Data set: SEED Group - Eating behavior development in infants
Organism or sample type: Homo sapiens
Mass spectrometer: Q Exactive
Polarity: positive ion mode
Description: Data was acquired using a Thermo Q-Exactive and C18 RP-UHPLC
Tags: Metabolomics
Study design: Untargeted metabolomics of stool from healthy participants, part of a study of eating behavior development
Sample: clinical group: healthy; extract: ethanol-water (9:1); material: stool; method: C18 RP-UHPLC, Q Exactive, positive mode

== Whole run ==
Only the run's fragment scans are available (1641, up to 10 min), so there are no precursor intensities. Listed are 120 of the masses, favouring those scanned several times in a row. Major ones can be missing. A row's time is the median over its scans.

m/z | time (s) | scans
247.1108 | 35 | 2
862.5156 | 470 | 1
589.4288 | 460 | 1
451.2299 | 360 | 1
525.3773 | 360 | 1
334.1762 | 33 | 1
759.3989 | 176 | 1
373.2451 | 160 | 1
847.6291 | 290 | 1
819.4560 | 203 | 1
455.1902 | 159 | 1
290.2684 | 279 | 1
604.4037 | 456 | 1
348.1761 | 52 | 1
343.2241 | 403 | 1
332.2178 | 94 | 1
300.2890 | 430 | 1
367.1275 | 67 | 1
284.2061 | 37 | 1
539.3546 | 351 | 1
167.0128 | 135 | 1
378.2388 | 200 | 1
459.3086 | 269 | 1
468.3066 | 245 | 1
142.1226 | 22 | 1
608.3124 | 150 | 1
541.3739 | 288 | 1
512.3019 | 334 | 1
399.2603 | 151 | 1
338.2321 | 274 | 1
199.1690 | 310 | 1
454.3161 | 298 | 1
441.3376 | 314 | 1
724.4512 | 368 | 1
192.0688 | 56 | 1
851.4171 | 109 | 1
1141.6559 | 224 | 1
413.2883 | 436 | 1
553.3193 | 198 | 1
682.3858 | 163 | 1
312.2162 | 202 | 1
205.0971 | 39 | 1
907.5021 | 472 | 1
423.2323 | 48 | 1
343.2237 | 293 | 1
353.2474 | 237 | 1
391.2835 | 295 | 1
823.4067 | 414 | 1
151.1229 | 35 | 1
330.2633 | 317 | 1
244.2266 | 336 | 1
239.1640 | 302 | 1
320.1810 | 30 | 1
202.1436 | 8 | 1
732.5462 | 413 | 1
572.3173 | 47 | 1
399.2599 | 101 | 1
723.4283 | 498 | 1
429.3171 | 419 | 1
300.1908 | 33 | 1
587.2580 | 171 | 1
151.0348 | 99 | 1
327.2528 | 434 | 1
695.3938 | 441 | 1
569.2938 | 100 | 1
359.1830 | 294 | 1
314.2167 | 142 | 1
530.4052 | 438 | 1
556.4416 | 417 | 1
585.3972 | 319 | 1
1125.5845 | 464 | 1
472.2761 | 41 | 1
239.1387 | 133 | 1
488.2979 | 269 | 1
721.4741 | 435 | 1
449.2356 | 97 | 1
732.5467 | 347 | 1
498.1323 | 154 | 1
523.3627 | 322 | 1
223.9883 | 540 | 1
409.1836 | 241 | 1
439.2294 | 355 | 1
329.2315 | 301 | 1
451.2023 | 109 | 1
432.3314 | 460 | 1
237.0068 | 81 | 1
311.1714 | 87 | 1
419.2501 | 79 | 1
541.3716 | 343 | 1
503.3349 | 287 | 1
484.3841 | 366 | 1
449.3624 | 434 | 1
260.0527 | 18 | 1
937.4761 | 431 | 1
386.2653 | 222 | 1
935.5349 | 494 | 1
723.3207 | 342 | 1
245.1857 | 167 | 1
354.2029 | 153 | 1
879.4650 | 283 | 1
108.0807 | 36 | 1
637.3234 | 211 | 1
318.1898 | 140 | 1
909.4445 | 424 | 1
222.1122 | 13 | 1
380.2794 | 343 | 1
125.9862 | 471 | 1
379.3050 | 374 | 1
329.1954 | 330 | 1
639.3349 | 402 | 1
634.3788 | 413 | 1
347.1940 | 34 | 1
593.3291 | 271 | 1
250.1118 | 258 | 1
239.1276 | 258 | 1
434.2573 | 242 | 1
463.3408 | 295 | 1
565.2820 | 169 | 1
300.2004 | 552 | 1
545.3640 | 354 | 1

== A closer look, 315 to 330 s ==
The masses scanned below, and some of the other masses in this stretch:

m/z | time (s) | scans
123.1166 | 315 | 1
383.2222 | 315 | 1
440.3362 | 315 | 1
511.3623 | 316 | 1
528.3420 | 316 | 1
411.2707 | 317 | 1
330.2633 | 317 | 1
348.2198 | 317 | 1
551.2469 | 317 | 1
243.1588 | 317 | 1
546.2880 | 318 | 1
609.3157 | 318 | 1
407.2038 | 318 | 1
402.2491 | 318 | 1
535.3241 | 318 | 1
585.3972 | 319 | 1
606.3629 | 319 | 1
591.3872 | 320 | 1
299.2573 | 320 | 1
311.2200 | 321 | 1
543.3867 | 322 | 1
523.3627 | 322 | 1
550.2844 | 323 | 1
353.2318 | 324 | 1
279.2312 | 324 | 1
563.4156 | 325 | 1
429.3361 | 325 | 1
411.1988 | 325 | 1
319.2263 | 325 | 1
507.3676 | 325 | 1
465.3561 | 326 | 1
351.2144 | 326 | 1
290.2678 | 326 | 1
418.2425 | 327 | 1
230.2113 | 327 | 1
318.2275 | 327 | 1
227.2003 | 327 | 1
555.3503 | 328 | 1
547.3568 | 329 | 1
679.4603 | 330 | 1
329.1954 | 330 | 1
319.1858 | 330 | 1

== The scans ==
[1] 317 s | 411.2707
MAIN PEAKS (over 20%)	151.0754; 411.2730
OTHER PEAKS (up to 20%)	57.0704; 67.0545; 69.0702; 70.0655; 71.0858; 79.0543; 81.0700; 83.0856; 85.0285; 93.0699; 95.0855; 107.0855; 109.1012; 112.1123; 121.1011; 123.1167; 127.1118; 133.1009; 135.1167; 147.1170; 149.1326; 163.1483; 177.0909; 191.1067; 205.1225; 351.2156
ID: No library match. Formula: undetermined. Low-mass fragments fit 163.1483 C12H19+, 149.1326 C11H17+, 147.1170 C11H15+, 135.1167 C10H15+, 133.1009 C10H13+, 127.1118 C8H15O+, 123.1167 C9H15+, 121.1011 C9H13+, 112.1123 C7H14N+, 109.1012 C8H13+, 107.0855 C8H11+, 95.0855 C7H11+, 93.0699 C7H9+, 85.0285 C4H5O2+, 83.0856 C6H11+, 81.0700 C6H9+, 79.0543 C6H7+, 71.0858 C5H11+, 70.0655 C4H8N+, 69.0702 C5H9+, 67.0545 C5H7+, 57.0704 C4H9+.

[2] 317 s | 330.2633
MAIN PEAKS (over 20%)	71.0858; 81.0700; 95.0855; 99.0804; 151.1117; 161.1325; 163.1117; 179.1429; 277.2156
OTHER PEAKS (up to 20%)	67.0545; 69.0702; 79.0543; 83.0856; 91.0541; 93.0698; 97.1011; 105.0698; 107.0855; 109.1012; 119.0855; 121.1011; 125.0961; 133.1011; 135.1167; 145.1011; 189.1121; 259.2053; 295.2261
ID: Composition C18H36NO4+; not identified further.
Annotated peaks: 67.0545 C5H7+; 69.0702 C5H9+; 71.0858 C5H11+; 79.0543 C6H7+; 81.0700 C6H9+; 83.0856 C6H11+; 91.0541 C7H7+; 93.0698 C7H9+; 95.0855 C7H11+; 97.1011 C7H13+; 99.0804 C6H11O+; 105.0698 C8H9+; 107.0855 C8H11+; 109.1012 C8H13+; 119.0855 C9H11+; 121.1011 C9H13+; 125.0961 C8H13O+; 133.1011 C10H13+; 135.1167 C10H15+; 145.1011 C11H13+; 151.1117 C10H15O+; 161.1325 C12H17+; 163.1117 C11H15O+; 179.1429 C12H19O+; 189.1121 C9H17O4+; 259.2053 C18H27O+; 277.2156 C18H29O2+ (2 H2O + NH3 lost); 295.2261 C18H31O3+ (H2O + NH3 lost)

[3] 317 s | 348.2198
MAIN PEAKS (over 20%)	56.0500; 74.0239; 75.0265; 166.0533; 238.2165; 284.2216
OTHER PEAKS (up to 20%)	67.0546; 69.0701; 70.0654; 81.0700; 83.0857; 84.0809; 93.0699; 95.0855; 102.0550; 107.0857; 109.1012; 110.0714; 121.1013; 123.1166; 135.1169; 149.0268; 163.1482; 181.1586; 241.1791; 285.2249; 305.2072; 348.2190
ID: Ion C17H34NO4S+, likely [M+H]+ of C17H33NO4S; structure open. Likely class: Carboxylic acids and derivatives.
Annotated peaks: 56.0500 C3H6N+; 67.0546 C5H7+; 69.0701 C5H9+; 74.0239 C2H4NO2+; 75.0265 C3H7S+; 81.0700 C6H9+; 83.0857 C6H11+; 84.0809 C5H10N+; 93.0699 C7H9+; 95.0855 C7H11+; 102.0550 C4H8NO2+; 107.0857 C8H11+; 109.1012 C8H13+; 121.1013 C9H13+; 123.1166 C9H15+; 149.0268 C5H9O3S+; 163.1482 C12H19+; 166.0533 C5H12NO3S+; 181.1586 C12H21O+; 238.2165 C15H28NO+; 241.1791 C14H25O3+; 284.2216 C16H30NO3+ (CH4OS lost); 348.2190 C17H34NO4S+ (precursor)

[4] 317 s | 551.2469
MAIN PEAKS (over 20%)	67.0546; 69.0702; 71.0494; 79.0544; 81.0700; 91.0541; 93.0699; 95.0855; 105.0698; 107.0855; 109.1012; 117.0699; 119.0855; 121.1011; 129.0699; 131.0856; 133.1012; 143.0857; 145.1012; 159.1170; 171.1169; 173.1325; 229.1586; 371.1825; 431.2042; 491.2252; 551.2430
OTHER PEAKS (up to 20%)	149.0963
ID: Ion C26H40NaO11+, likely [M+Na]+ of C26H40O11; structure open.
Annotated peaks: 67.0546 C5H7+; 69.0702 C5H9+; 71.0494 C4H7O+; 79.0544 C6H7+; 81.0700 C6H9+; 91.0541 C7H7+; 93.0699 C7H9+; 95.0855 C7H11+; 105.0698 C8H9+; 107.0855 C8H11+; 109.1012 C8H13+; 117.0699 C9H9+; 119.0855 C9H11+; 121.1011 C9H13+; 129.0699 C10H9+; 131.0856 C10H11+; 133.1012 C10H13+; 143.0857 C11H11+; 145.1012 C11H13+; 149.0963 C10H13O+; 159.1170 C12H15+; 171.1169 C13H15+; 173.1325 C13H17+; 229.1586 C16H21O+; 371.1825 C20H28NaO5+; 491.2252 C24H36NaO9+ (C2H4O2 lost); 551.2430 C26H40NaO11+ (precursor)

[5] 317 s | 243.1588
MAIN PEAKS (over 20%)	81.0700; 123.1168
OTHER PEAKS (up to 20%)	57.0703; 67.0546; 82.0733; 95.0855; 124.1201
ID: Ion C13H23O4+, likely [M+H]+ of C13H22O4; structure open.
Annotated peaks: 67.0546 C5H7+; 81.0700 C6H9+; 95.0855 C7H11+; 123.1168 C9H15+

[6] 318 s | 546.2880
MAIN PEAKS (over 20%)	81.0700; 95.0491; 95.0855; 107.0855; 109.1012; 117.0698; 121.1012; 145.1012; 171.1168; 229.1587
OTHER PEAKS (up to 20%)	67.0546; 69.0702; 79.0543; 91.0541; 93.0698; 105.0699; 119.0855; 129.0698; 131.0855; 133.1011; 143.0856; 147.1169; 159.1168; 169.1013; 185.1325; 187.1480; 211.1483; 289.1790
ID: Ion C26H44NO11+, likely [M+NH4]+ of C26H40O11; structure open.
Annotated peaks: 67.0546 C5H7+; 69.0702 C5H9+; 79.0543 C6H7+; 81.0700 C6H9+; 91.0541 C7H7+; 93.0698 C7H9+; 95.0491 C6H7O+; 95.0855 C7H11+; 105.0699 C8H9+; 107.0855 C8H11+; 109.1012 C8H13+; 117.0698 C9H9+; 119.0855 C9H11+; 121.1012 C9H13+; 129.0698 C10H9+; 131.0855 C10H11+; 133.1011 C10H13+; 143.0856 C11H11+; 145.1012 C11H13+; 147.1169 C11H15+; 159.1168 C12H15+; 169.1013 C13H13+; 171.1168 C13H15+; 185.1325 C14H17+; 187.1480 C14H19+; 211.1483 C16H19+; 229.1587 C16H21O+; 289.1790 C18H25O3+

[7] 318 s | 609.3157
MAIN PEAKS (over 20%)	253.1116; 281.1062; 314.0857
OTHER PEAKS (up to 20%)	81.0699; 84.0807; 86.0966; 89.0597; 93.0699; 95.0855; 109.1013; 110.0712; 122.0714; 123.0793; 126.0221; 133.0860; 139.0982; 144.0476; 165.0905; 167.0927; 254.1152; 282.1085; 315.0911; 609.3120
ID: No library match. Formula: undetermined. Low-mass fragments fit 133.0860 C6H13O3+, 110.0712 C5H8N3+, 95.0855 C7H11+, 89.0597 C4H9O2+, 81.0699 C6H9+.

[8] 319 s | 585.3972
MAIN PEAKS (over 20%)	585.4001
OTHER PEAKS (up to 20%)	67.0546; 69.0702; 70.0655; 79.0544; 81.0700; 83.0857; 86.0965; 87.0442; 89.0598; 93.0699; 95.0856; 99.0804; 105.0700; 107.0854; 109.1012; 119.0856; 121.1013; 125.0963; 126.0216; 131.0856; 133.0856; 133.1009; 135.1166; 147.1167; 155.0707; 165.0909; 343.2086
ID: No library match. Formula: undetermined. Low-mass fragments fit 155.0707 C8H11O3+, 147.1167 C11H15+, 135.1166 C10H15+, 133.1009 C10H13+, 131.0856 C10H11+, 125.0963 C8H13O+, 121.1013 C9H13+, 119.0856 C9H11+, 109.1012 C8H13+, 107.0854 C8H11+, 105.0700 C8H9+, 99.0804 C6H11O+, 95.0856 C7H11+, 93.0699 C7H9+, 89.0598 C4H9O2+, 87.0442 C4H7O2+, 86.0965 C5H12N+, 83.0857 C6H11+, 81.0700 C6H9+, 79.0544 C6H7+, 70.0655 C4H8N+, 69.0702 C5H9+, 67.0546 C5H7+.

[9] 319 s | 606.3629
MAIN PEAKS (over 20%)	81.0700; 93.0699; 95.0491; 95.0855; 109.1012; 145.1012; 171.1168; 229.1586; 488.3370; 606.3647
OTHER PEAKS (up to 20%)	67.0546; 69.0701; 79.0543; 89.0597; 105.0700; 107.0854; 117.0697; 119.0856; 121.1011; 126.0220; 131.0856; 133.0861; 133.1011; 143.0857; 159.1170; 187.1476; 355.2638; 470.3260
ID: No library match. Tentative formulas, best first: C33H52NO9+, score 0.71. Assuming C33H52NO9+: fragment formulas: 488.3370 C29H46NO5+, 470.3260 C29H44NO4+, 355.2638 C24H35O2+, 229.1586 C16H21O+, 187.1476 C14H19+, 171.1168 C13H15+, 159.1170 C12H15+, 145.1012 C11H13+, 143.0857 C11H11+, 133.1011 C10H13+, 131.0856 C10H11+, 121.1011 C9H13+, 119.0856 C9H11+, 117.0697 C9H9+, 109.1012 C8H13+, 107.0854 C8H11+, 105.0700 C8H9+, 95.0855 C7H11+, 95.0491 C6H7O+, 93.0699 C7H9+, 81.0700 C6H9+, 79.0543 C6H7+, 69.0701 C5H9+, 67.0546 C5H7+.

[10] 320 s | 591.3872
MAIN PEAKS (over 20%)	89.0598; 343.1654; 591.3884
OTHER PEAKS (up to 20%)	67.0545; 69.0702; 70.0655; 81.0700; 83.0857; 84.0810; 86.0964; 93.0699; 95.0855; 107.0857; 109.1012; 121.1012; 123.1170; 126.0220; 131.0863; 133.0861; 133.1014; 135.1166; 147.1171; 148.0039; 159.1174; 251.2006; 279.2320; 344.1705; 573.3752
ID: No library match. Formula: undetermined. Precursor loses H2O to 573.3752. Low-mass fragments fit 159.1174 C12H15+, 147.1171 C11H15+, 135.1166 C10H15+, 133.1014 C10H13+, 133.0861 C6H13O3+, 131.0863 C10H11+, 123.1170 C9H15+, 121.1012 C9H13+, 109.1012 C8H13+, 107.0857 C8H11+, 95.0855 C7H11+, 93.0699 C7H9+, 89.0598 C4H9O2+, 86.0964 C5H12N+, 84.0810 C5H10N+, 83.0857 C6H11+, 81.0700 C6H9+, 70.0655 C4H8N+, 69.0702 C5H9+, 67.0545 C5H7+.

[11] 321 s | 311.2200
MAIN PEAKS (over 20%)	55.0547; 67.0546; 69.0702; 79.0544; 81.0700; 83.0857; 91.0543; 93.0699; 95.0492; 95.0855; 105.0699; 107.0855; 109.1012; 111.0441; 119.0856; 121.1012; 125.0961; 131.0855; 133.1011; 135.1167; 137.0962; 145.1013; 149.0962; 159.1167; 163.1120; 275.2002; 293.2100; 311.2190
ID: [M+H-H2O]+ of FA 18:2;O3, C18H32O5; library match, given at the level the spectrum supports. Compound class: fatty acid.
Annotated peaks: 55.0547 C4H7+; 67.0546 C5H7+; 69.0702 C5H9+; 79.0544 C6H7+; 81.0700 C6H9+; 83.0857 C6H11+; 91.0543 C7H7+; 93.0699 C7H9+; 95.0492 C6H7O+; 95.0855 C7H11+; 105.0699 C8H9+; 107.0855 C8H11+; 109.1012 C8H13+; 119.0856 C9H11+; 121.1012 C9H13+; 125.0961 C8H13O+; 131.0855 C10H11+; 133.1011 C10H13+; 135.1167 C10H15+; 137.0962 C9H13O+; 145.1013 C11H13+; 149.0962 C10H13O+; 159.1167 C12H15+; 163.1120 C11H15O+; 275.2002 C18H27O2+ (2 H2O lost); 293.2100 C18H29O3+ (H2O lost); 311.2190 C18H31O4+ (precursor)

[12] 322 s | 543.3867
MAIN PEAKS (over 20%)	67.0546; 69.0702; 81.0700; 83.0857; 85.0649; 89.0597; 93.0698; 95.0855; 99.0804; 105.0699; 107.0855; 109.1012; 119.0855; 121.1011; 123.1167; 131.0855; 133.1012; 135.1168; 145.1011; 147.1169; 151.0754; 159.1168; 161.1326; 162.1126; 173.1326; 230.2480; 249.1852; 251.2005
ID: Formula only (level 4): C30H54O8, [M+H]+.
Annotated peaks: 67.0546 C5H7+; 69.0702 C5H9+; 81.0700 C6H9+; 83.0857 C6H11+; 85.0649 C5H9O+; 93.0698 C7H9+; 95.0855 C7H11+; 99.0804 C6H11O+; 105.0699 C8H9+; 107.0855 C8H11+; 109.1012 C8H13+; 119.0855 C9H11+; 121.1011 C9H13+; 123.1167 C9H15+; 131.0855 C10H11+; 133.1012 C10H13+; 135.1168 C10H15+; 145.1011 C11H13+; 147.1169 C11H15+; 151.0754 C9H11O2+; 159.1168 C12H15+; 161.1326 C12H17+; 173.1326 C13H17+; 249.1852 C16H25O2+; 251.2005 C16H27O2+

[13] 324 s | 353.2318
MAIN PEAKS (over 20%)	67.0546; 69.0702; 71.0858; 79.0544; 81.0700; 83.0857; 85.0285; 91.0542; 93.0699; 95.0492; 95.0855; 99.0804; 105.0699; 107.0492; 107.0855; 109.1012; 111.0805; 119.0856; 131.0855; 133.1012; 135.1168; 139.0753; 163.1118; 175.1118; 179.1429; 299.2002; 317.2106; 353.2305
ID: Ion C20H33O5+, likely [M+H]+ of C20H32O5; structure open.
Candidates for C20H32O5 [M+H]+, with the chance of each: 0.06 CCCCCC(O)C1CC(C=CC=CCC=CCCCC(=O)O)OO1; 0.94 none of these
Annotated peaks: 67.0546 C5H7+; 69.0702 C5H9+; 71.0858 C5H11+; 79.0544 C6H7+; 81.0700 C6H9+; 83.0857 C6H11+; 85.0285 C4H5O2+; 91.0542 C7H7+; 93.0699 C7H9+; 95.0492 C6H7O+; 95.0855 C7H11+; 99.0804 C6H11O+; 105.0699 C8H9+; 107.0492 C7H7O+; 107.0855 C8H11+; 109.1012 C8H13+; 111.0805 C7H11O+; 119.0856 C9H11+; 131.0855 C10H11+; 133.1012 C10H13+; 135.1168 C10H15+; 139.0753 C8H11O2+; 163.1118 C11H15O+; 175.1118 C12H15O+; 179.1429 C12H19O+; 299.2002 C20H27O2+ (3 H2O lost); 317.2106 C20H29O3+ (2 H2O lost); 353.2305 C20H33O5+ (precursor)

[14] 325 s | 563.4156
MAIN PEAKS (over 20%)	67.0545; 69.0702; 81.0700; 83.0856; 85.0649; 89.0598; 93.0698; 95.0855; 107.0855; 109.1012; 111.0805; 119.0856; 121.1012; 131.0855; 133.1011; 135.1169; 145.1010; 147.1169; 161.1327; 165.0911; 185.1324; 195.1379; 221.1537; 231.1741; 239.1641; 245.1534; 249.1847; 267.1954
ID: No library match. Tentative formulas, best first: C30H59O9+, score 0.77. The first would be C30H58O9 as [M+H]+. Assuming C30H59O9+: assigned product ions: 267.1954 C16H27O3+, 249.1847 C16H25O2+, 245.1534 C16H21O2+, 239.1641 C14H23O3+, 231.1741 C16H23O+, 221.1537 C14H21O2+, 195.1379 C12H19O2+, 185.1324 C14H17+, 165.0911 C10H13O2+, 161.1327 C12H17+, 147.1169 C11H15+, 145.1010 C11H13+, 135.1169 C10H15+, 133.1011 C10H13+, 131.0855 C10H11+, 121.1012 C9H13+, 119.0856 C9H11+, 111.0805 C7H11O+, 109.1012 C8H13+, 107.0855 C8H11+, 95.0855 C7H11+, 93.0698 C7H9+, 89.0598 C4H9O2+, 85.0649 C5H9O+, 83.0856 C6H11+, 81.0700 C6H9+, 69.0702 C5H9+, 67.0545 C5H7+.

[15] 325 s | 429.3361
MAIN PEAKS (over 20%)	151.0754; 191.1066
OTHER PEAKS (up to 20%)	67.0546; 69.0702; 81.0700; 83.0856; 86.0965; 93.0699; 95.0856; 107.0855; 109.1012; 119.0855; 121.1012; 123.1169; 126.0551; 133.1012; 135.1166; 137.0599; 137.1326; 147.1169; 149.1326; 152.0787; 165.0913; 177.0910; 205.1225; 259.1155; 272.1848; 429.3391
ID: Composition C28H45O3+; not identified further. Likely class: Prenol lipids.
Candidates, with the chance of each: 0.14 13'-Carboxy-gamma-tocopherol, Cc1c(O)cc2c(c1C)OC(C)(CCCC(C)CCCC(C)CCCC(C)C(=O)O)CC2 as [M+H-H2O]+; 0.05 CC(C)=CCCC(C)=CCCC(C)=CCCC(C)(O)CCc1cc(O)c(C)c(C)c1O as [M+H]+; 0.04 CC(C)=CCCC(C)=CCCC(C)=CCCC(C)(O)CCc1c(C)c(O)cc(C)c1O as [M+H]+; 0.77 none of these
Annotated peaks: 69.0702 C5H9+; 81.0700 C6H9+; 93.0699 C7H9+; 95.0856 C7H11+; 107.0855 C8H11+; 109.1012 C8H13+; 121.1012 C9H13+; 123.1169 C9H15+; 135.1166 C10H15+; 149.1326 C11H17+; 151.0754 C9H11O2+; 177.0910 C11H13O2+; 191.1066 C12H15O2+; 205.1225 C13H17O2+; 429.3391 C28H45O3+ (precursor)

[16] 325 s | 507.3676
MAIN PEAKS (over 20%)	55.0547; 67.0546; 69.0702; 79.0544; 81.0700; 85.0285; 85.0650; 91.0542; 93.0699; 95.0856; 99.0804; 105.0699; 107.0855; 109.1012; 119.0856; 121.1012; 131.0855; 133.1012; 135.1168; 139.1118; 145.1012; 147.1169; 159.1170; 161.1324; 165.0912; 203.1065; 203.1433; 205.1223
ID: Composition C30H51O6+; not identified further.
Annotated peaks: 55.0547 C4H7+; 67.0546 C5H7+; 69.0702 C5H9+; 79.0544 C6H7+; 81.0700 C6H9+; 85.0285 C4H5O2+; 85.0650 C5H9O+; 91.0542 C7H7+; 93.0699 C7H9+; 95.0856 C7H11+; 99.0804 C6H11O+; 105.0699 C8H9+; 107.0855 C8H11+; 109.1012 C8H13+; 119.0856 C9H11+; 121.1012 C9H13+; 131.0855 C10H11+; 133.1012 C10H13+; 135.1168 C10H15+; 139.1118 C9H15O+; 145.1012 C11H13+; 147.1169 C11H15+; 159.1170 C12H15+; 161.1324 C12H17+; 165.0912 C10H13O2+; 203.1065 C13H15O2+; 203.1433 C14H19O+; 205.1223 C13H17O2+

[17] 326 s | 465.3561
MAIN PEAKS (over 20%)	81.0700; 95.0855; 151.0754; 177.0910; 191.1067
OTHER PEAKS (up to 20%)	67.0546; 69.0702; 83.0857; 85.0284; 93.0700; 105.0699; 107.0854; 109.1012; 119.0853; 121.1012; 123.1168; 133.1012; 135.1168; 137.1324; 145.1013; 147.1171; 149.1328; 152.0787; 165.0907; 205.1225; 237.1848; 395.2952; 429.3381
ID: Ion C28H49O5+, likely [M+H]+ of C28H48O5; structure open. Likely class: Prenol lipids.
Candidates for C28H48O5 [M+H]+, with the chance of each: 0.13 Cc1c(O)cc2c(c1C)OC(C)(CCCC(C)CCCC(C)(O)CCC(O)C(C)(C)O)CC2 (in silico); 0.87 none of these
Annotated peaks: 67.0546 C5H7+; 69.0702 C5H9+; 81.0700 C6H9+; 83.0857 C6H11+; 85.0284 C4H5O2+; 93.0700 C7H9+; 95.0855 C7H11+; 105.0699 C8H9+; 107.0854 C8H11+; 109.1012 C8H13+; 119.0853 C9H11+; 121.1012 C9H13+; 123.1168 C9H15+; 133.1012 C10H13+; 135.1168 C10H15+; 137.1324 C10H17+; 145.1013 C11H13+; 147.1171 C11H15+; 149.1328 C11H17+; 151.0754 C9H11O2+; 165.0907 C10H13O2+; 177.0910 C11H13O2+; 191.1067 C12H15O2+; 205.1225 C13H17O2+; 237.1848 C15H25O2+; 395.2952 C27H39O2+; 429.3381 C28H45O3+ (2 H2O lost)

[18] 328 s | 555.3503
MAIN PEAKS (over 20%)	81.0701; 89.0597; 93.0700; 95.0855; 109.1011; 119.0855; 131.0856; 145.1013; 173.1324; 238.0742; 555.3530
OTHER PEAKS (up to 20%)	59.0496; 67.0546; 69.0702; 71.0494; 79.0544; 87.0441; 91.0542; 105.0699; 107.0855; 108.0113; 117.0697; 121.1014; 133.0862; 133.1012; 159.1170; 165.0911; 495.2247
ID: Best ion formula, uncertain: C26H47N6O7+. This spectrum alone may not be enough to confirm it.
Annotated peaks: 59.0496 C3H7O+; 67.0546 C5H7+; 69.0702 C5H9+; 71.0494 C4H7O+; 79.0544 C6H7+; 81.0701 C6H9+; 87.0441 C4H7O2+; 91.0542 C7H7+; 93.0700 C7H9+; 95.0855 C7H11+; 105.0699 C8H9+; 107.0855 C8H11+; 109.1011 C8H13+; 117.0697 C9H9+; 119.0855 C9H11+; 121.1014 C9H13+; 131.0856 C10H11+; 133.1012 C10H13+; 145.1013 C11H13+; 159.1170 C12H15+; 165.0911 C10H13O2+; 173.1324 C13H17+; 238.0742 C14H10N2O2+•; 555.3530 C26H47N6O7+ (precursor)

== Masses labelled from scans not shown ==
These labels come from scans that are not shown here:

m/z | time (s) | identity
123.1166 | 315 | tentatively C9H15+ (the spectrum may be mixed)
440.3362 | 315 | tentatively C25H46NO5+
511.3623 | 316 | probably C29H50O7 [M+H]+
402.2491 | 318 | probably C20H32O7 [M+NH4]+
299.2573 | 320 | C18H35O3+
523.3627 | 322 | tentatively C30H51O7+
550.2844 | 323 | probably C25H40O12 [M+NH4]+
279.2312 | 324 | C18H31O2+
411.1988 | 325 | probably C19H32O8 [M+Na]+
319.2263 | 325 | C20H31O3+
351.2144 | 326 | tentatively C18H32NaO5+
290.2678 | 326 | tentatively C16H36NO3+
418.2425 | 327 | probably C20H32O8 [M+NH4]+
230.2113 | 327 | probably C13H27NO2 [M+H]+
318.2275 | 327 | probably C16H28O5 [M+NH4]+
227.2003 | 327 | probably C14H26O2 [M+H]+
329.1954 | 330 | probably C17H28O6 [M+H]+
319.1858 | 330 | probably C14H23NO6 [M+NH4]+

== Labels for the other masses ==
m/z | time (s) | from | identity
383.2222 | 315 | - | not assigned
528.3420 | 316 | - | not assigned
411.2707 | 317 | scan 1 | not assigned
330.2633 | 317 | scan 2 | C18H36NO4+
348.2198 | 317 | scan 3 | probably C17H33NO4S [M+H]+
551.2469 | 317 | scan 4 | probably C26H40O11 [M+Na]+
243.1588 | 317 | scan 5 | probably C13H22O4 [M+H]+
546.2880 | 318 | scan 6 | probably C26H40O11 [M+NH4]+
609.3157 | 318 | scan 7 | not assigned
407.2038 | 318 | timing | probably [M+Na]+ of the molecule that gives 402.2491 (C20H32O7)
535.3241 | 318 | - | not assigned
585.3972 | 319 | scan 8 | not assigned
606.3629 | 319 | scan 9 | not assigned
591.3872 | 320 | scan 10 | not assigned
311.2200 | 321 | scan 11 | putatively FA 18:2;O3, C18H32O5 [M+H-H2O]+
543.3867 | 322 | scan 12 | probably C30H54O8 [M+H]+
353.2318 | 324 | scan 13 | probably C20H32O5 [M+H]+
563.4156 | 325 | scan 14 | not assigned
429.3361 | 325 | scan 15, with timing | probably [M+H-2H2O]+ of the molecule that gives 465.3561 (C28H48O5)
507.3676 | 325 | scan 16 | C30H51O6+
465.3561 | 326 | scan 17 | probably C28H48O5 [M+H]+
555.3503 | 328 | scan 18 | tentatively C26H47N6O7+
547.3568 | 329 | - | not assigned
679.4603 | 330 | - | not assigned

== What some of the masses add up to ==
- At 318 s, 2 masses probably come from one molecule, C20H32O7: 402.2491 [M+NH4]+ and 407.2038 [M+Na]+.
- At 326 s, 2 masses probably come from one molecule, C28H48O5: 465.3561 [M+H]+ and 429.3361 [M+H-2H2O]+.